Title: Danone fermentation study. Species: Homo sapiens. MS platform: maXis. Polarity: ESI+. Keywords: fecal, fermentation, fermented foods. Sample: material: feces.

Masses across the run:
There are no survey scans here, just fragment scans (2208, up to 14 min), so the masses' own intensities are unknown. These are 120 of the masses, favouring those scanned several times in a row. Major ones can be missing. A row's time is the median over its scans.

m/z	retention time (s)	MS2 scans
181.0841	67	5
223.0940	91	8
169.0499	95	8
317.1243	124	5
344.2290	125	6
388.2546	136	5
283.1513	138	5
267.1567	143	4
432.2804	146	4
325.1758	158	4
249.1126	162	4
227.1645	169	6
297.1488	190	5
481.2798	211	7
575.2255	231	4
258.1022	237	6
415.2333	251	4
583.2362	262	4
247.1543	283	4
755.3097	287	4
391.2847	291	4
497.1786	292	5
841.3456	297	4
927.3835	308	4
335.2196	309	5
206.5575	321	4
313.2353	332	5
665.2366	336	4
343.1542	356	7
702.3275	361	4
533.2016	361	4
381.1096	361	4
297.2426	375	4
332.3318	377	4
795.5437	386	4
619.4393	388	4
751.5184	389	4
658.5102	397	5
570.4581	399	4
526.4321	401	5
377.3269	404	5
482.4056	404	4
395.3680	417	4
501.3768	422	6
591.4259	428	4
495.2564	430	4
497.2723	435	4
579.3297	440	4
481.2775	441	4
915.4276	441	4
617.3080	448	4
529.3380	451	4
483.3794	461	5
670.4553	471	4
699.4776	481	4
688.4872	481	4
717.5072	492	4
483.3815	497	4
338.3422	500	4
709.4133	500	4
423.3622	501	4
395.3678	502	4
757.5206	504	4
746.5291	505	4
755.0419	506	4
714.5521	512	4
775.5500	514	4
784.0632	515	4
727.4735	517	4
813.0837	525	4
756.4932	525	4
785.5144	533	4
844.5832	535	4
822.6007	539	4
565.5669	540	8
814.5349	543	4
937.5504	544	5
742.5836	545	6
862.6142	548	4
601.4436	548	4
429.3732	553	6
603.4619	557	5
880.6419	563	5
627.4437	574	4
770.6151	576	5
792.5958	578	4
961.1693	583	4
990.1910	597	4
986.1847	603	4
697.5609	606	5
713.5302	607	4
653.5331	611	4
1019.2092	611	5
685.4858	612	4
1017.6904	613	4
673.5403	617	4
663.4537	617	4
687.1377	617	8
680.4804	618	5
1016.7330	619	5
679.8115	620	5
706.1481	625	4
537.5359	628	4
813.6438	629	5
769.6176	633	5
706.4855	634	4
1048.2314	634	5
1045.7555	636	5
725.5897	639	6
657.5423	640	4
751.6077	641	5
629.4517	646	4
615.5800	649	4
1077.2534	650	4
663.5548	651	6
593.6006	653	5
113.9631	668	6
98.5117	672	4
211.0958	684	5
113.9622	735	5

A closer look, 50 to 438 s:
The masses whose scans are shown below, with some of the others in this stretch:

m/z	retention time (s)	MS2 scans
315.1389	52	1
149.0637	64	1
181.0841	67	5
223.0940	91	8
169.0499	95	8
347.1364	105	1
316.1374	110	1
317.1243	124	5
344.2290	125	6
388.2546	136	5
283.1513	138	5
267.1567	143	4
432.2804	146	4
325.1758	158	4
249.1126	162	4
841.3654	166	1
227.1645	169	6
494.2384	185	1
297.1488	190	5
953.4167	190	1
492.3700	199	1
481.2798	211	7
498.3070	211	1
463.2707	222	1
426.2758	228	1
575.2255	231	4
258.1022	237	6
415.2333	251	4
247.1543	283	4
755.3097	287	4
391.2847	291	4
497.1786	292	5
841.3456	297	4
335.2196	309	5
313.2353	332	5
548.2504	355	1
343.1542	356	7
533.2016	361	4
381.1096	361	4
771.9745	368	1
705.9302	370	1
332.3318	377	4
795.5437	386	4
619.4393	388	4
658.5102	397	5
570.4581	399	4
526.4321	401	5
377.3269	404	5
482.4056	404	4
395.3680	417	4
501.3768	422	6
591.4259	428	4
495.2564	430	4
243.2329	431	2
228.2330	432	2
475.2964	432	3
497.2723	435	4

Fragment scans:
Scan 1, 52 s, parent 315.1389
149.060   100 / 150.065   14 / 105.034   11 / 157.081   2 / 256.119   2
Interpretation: Formula candidates: C17H24NaO2S+, score 0.11.

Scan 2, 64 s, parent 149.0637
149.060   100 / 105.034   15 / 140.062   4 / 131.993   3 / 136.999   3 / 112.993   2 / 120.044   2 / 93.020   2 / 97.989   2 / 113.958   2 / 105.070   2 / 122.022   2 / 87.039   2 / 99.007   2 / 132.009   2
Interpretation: No confident match or formula.

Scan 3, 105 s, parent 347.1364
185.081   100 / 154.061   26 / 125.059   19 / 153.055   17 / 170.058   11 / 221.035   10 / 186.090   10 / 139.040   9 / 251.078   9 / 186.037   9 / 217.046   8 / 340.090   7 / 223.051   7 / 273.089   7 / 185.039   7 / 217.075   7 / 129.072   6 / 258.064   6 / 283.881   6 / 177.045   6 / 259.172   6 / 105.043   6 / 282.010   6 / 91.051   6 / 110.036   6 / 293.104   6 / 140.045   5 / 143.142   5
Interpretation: Formula candidates: C14H24N2O6P+, score 0.16. Small ions: 153.055 C8H9O3+, 140.045 C5H6N3O2+, 139.040 C7H7O3+.

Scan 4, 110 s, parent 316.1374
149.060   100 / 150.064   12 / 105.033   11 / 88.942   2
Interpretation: Formula candidates: C14H22NO7+, score 0.17.

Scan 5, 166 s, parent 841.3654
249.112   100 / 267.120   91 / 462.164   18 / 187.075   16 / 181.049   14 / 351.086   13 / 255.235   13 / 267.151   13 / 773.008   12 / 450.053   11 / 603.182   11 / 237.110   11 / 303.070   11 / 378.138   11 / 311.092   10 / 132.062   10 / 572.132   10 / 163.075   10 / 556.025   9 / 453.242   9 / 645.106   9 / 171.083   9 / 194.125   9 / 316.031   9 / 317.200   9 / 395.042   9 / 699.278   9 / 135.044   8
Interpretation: Ion formula C44H57O16+; adduct and structure open. This scan alone may not settle the call.
Peak formulas, by exact mass: m/z 135.044 C8H7O2+; m/z 163.075 C10H11O2+; m/z 181.049 C9H9O4+; m/z 187.075 C12H11O2+; m/z 249.112 C14H17O4+; m/z 303.070 C12H15O9+; m/z 311.092 C18H15O5+; m/z 351.086 C20H15O6+; m/z 453.242 C31H33O3+; m/z 462.164 C27H26O7+•

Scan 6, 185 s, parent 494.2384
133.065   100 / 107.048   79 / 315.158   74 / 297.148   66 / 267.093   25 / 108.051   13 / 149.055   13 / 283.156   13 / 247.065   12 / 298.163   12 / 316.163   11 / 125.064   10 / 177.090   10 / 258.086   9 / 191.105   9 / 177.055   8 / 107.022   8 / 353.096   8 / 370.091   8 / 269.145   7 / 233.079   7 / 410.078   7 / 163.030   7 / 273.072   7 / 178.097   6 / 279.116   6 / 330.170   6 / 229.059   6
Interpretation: Tentatively O=C(CCc1ccc(O)cc1)CC(CCc1ccc(O)cc1)OC1OC(CO)C(O)C(O)C1O or a related isomer (C25H32O9, [M+NH4]+).
Chance of each structure for C25H32O9 [M+NH4]+: O=C(CCc1ccc(O)cc1)CC(CCc1ccc(O)cc1)OC1OC(CO)C(O)C(O)C1O, p=43%; O=C(CCc1ccc(O)cc1)CC(CCc1ccc(O)cc1)OCC1OC(O)C(O)C(O)C1O, p=10%; none of these, p=47%
Peak formulas, by exact mass: m/z 107.048 C7H7O+; m/z 133.065 C9H9O+; m/z 177.055 C10H9O3+; m/z 177.090 C11H13O2+; m/z 283.156 C18H21NO2+•; m/z 297.148 C19H21O3+; m/z 298.163 C15H24NO5+; m/z 315.158 C19H23O4+; m/z 330.170 C19H24NO4+

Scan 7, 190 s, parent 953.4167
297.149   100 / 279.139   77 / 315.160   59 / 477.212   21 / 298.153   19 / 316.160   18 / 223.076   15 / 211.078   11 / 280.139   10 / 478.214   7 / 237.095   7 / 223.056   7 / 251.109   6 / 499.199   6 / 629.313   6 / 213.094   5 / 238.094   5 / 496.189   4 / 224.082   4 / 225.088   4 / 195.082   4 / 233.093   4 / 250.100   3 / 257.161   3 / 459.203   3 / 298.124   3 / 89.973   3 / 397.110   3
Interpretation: Tentative composition C50H65O18+.
Chance of each structure for C25H32O9 [2M+H]+: OCC1OC(OC2CCc3ccc(O)c(c3)-c3cc(ccc3O)CCC(O)C2)C(O)C(O)C1O, p=24%; none of these, p=76%
Peak formulas, by exact mass: m/z 223.076 C15H11O2+; m/z 279.139 C19H19O2+; m/z 297.149 C19H21O3+; m/z 315.160 C19H23O4+; m/z 477.212 C25H33O9+; m/z 499.199 C20H35O14+

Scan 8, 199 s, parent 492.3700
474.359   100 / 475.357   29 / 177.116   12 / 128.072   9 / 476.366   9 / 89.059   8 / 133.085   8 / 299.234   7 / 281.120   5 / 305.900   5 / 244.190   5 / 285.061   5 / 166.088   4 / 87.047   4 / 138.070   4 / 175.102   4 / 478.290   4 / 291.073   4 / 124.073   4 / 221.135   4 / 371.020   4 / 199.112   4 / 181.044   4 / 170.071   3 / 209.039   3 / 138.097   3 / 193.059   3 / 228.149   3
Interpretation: Tentative composition C29H50NO5+. This scan alone may not settle the call.
Peak formulas, by exact mass: m/z 244.190 C13H26NO3+; m/z 474.359 C29H48NO4+

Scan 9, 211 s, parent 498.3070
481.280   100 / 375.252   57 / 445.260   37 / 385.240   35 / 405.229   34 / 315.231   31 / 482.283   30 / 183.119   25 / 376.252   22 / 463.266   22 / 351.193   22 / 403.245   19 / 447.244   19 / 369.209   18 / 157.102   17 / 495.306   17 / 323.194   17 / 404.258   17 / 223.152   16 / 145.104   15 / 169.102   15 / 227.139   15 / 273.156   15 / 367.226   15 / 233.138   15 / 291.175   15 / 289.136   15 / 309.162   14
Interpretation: Tentative composition C26H44NO8+. Another ion of the same compound would help confirm this.

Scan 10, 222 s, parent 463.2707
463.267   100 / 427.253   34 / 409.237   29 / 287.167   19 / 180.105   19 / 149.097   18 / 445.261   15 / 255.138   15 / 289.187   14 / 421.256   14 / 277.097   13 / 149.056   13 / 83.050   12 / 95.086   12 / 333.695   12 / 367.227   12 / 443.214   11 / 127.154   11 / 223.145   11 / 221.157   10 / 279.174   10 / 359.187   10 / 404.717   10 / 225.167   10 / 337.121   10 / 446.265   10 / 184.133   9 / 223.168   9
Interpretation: Tentative composition C26H39O7+. This scan alone may not settle the call.

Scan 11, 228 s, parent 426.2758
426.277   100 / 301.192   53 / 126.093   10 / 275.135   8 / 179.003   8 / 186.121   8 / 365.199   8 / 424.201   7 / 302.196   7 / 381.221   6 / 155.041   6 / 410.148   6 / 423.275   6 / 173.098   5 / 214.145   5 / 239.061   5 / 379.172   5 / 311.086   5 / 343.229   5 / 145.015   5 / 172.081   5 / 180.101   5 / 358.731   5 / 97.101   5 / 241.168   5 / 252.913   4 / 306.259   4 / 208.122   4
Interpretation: Tentative composition C25H36N3O3+.

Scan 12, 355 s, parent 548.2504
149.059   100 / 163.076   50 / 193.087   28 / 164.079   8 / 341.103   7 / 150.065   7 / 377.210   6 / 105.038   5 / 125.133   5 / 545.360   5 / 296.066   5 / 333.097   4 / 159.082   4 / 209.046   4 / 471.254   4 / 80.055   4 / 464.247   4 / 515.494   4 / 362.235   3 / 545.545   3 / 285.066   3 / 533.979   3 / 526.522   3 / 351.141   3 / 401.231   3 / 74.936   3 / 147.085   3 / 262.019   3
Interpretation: Tentative composition C28H38NO10+. Another ion of the same compound would help confirm this.
Peak formulas, by exact mass: m/z 149.059 C9H9O2+; m/z 333.097 C17H17O7+; m/z 341.103 C19H17O6+; m/z 377.210 C25H29O3+

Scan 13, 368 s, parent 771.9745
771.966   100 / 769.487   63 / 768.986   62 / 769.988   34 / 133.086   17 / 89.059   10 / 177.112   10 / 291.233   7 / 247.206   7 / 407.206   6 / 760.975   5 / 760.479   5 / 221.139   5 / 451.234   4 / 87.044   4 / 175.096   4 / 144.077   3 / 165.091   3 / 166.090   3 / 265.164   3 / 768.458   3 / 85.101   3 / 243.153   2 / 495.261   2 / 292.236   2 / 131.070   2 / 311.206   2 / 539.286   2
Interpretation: Small ions: 133.086 C6H13O3+, 89.059 C4H9O2+, 87.044 C4H7O2+.

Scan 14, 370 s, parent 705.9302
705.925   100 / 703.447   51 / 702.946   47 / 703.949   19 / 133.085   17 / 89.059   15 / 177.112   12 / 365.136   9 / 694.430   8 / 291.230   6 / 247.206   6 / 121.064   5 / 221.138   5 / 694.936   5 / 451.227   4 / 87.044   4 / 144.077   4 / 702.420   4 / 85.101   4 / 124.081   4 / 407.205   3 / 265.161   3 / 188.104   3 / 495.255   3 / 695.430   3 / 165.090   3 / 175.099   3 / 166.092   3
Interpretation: Small ions: 89.059 C4H9O2+, 87.044 C4H7O2+, 85.101 C6H13+.

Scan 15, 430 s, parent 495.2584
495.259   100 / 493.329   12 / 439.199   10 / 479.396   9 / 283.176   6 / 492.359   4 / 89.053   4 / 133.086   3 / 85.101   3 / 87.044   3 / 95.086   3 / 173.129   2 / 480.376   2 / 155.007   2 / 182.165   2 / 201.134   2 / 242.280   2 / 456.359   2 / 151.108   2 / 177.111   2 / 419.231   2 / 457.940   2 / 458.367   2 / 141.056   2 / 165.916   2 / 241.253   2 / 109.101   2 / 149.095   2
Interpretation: Small ions: 109.101 C8H13+, 95.086 C7H11+, 87.044 C4H7O2+, 85.101 C6H13+.

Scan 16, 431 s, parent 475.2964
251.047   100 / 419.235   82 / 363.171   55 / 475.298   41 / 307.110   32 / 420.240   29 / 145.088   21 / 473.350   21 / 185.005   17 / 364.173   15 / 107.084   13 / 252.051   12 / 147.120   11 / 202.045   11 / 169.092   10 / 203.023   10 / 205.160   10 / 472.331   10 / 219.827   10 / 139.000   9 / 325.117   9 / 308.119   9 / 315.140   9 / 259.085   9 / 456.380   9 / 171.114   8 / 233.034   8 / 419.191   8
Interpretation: Tentative composition C28H44O4P+. Class: Organic phosphoric acids and derivatives.
Chance of each structure for C28H43O4P [M+H]+: CC(C)(C)CC(C)(C)c1ccc(OP(=O)(O)Oc2ccc(C(C)(C)CC(C)(C)C)cc2)cc1, p=14%; bis(2,4-ditert-butylphenyl) hydrogen phosphate, CC(C)(C)c1ccc(OP(=O)(O)Oc2ccc(C(C)(C)C)cc2C(C)(C)C)c(C(C)(C)C)c1, p=7%; bis(4-octylphenyl) hydrogen phosphate, CCCCCCCCc1ccc(OP(=O)(O)Oc2ccc(CCCCCCCC)cc2)cc1, p=3%; none of these, p=76%
Peak formulas, by exact mass: m/z 307.110 C16H20O4P+; m/z 363.171 C20H28O4P+; m/z 419.235 C24H36O4P+; m/z 475.298 C28H44O4P+ (precursor)

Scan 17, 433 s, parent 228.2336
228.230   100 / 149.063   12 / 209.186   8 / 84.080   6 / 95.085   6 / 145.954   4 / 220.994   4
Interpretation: Tentative composition C14H30NO+. This scan alone may not settle the call.

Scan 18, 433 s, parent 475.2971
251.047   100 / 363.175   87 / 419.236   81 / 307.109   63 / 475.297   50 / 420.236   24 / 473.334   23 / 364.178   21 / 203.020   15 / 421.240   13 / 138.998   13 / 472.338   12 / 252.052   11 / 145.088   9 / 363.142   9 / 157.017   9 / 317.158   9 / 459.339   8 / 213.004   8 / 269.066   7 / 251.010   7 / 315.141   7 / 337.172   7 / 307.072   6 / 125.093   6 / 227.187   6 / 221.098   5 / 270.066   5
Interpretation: Likely formula C28H43O4P ([M+H]+, ion C28H44O4P+). This scan alone may not settle the call.
Chance of each structure for C28H43O4P [M+H]+: CC(C)(C)CC(C)(C)c1ccc(OP(=O)(O)Oc2ccc(C(C)(C)CC(C)(C)C)cc2)cc1, p=17%; bis(2,4-ditert-butylphenyl) hydrogen phosphate, CC(C)(C)c1ccc(OP(=O)(O)Oc2ccc(C(C)(C)C)cc2C(C)(C)C)c(C(C)(C)C)c1, p=6%; bis(4-octylphenyl) hydrogen phosphate, CCCCCCCCc1ccc(OP(=O)(O)Oc2ccc(CCCCCCCC)cc2)cc1, p=3%; 2-hexyldecyl diphenyl phosphate, CCCCCCCCC(CCCCCC)COP(=O)(Oc1ccccc1)Oc1ccccc1, p=3%; none of these, p=71%
Peak formulas, by exact mass: m/z 307.109 C16H20O4P+; m/z 419.236 C24H36O4P+; m/z 475.297 C28H44O4P+ (precursor)

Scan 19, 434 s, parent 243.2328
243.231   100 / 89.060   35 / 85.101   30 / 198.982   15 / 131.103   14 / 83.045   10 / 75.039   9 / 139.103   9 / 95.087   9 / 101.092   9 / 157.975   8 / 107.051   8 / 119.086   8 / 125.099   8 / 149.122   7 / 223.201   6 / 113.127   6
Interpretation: Ion formula C15H31O2+; adduct and structure open. This scan alone may not settle the call.

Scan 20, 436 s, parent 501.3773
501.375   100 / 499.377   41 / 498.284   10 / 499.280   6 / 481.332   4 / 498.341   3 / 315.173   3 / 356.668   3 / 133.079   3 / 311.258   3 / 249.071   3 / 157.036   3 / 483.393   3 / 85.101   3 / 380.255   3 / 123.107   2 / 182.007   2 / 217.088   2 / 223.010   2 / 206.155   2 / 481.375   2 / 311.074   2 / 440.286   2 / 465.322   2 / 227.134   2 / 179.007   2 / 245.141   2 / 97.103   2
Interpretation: Tentative composition C26H54NaO7+. Another ion of the same compound would help confirm this.

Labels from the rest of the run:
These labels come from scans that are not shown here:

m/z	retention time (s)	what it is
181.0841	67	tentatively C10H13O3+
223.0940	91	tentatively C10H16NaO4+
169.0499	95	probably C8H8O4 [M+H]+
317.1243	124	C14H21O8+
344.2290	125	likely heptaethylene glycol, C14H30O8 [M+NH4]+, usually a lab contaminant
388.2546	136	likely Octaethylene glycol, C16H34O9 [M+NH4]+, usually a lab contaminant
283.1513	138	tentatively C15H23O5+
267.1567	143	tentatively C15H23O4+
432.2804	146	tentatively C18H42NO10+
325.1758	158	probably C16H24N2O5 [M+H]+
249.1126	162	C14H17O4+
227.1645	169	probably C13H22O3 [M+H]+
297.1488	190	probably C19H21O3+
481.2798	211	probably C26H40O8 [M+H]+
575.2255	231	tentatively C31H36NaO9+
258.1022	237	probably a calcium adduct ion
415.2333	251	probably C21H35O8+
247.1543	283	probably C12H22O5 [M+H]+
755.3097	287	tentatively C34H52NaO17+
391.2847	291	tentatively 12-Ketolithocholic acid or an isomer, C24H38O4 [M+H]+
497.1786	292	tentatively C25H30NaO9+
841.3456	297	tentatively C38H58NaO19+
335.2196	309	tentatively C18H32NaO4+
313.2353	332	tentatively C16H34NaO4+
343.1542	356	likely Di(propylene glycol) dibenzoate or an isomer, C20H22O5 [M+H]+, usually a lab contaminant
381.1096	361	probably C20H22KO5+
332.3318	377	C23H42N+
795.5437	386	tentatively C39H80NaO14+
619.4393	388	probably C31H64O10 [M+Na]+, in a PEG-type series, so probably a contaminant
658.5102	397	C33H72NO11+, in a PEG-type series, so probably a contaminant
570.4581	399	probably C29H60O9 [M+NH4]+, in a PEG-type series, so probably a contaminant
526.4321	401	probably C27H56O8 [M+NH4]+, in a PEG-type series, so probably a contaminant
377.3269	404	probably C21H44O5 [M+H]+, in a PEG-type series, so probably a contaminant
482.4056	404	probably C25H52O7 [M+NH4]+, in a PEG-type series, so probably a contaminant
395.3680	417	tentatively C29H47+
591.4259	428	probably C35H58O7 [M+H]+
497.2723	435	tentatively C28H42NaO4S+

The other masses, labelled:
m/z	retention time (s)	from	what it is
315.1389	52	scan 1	unknown
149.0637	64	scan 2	unknown
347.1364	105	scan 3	unknown
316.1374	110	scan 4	unknown
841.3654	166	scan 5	probably C44H57O16+
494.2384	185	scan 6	tentatively O=C(CCc1ccc(O)cc1)CC(CCc1ccc(O)cc1)OC1OC(CO)C(O)C(O)C1O or an isomer, C25H32O9 [M+NH4]+
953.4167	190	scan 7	tentatively C50H65O18+
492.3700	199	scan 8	tentatively C29H50NO5+
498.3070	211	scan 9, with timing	probably [M+NH4]+ of the molecule that gives 481.2798 (C26H40O8)
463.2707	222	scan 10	tentatively C26H39O7+
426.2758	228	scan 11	tentatively C25H36N3O3+
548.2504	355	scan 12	tentatively C28H38NO10+
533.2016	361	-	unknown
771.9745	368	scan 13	unknown
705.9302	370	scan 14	unknown
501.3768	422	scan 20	tentatively C26H54NaO7+
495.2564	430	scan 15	unknown
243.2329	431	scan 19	probably C15H31O2+
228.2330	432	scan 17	tentatively C14H30NO+
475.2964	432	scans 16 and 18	probably C28H43O4P [M+H]+

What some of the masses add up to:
- At 211 s, 2 masses probably come from one molecule, C26H40O8: 481.2798 [M+H]+ and 498.3070 [M+NH4]+.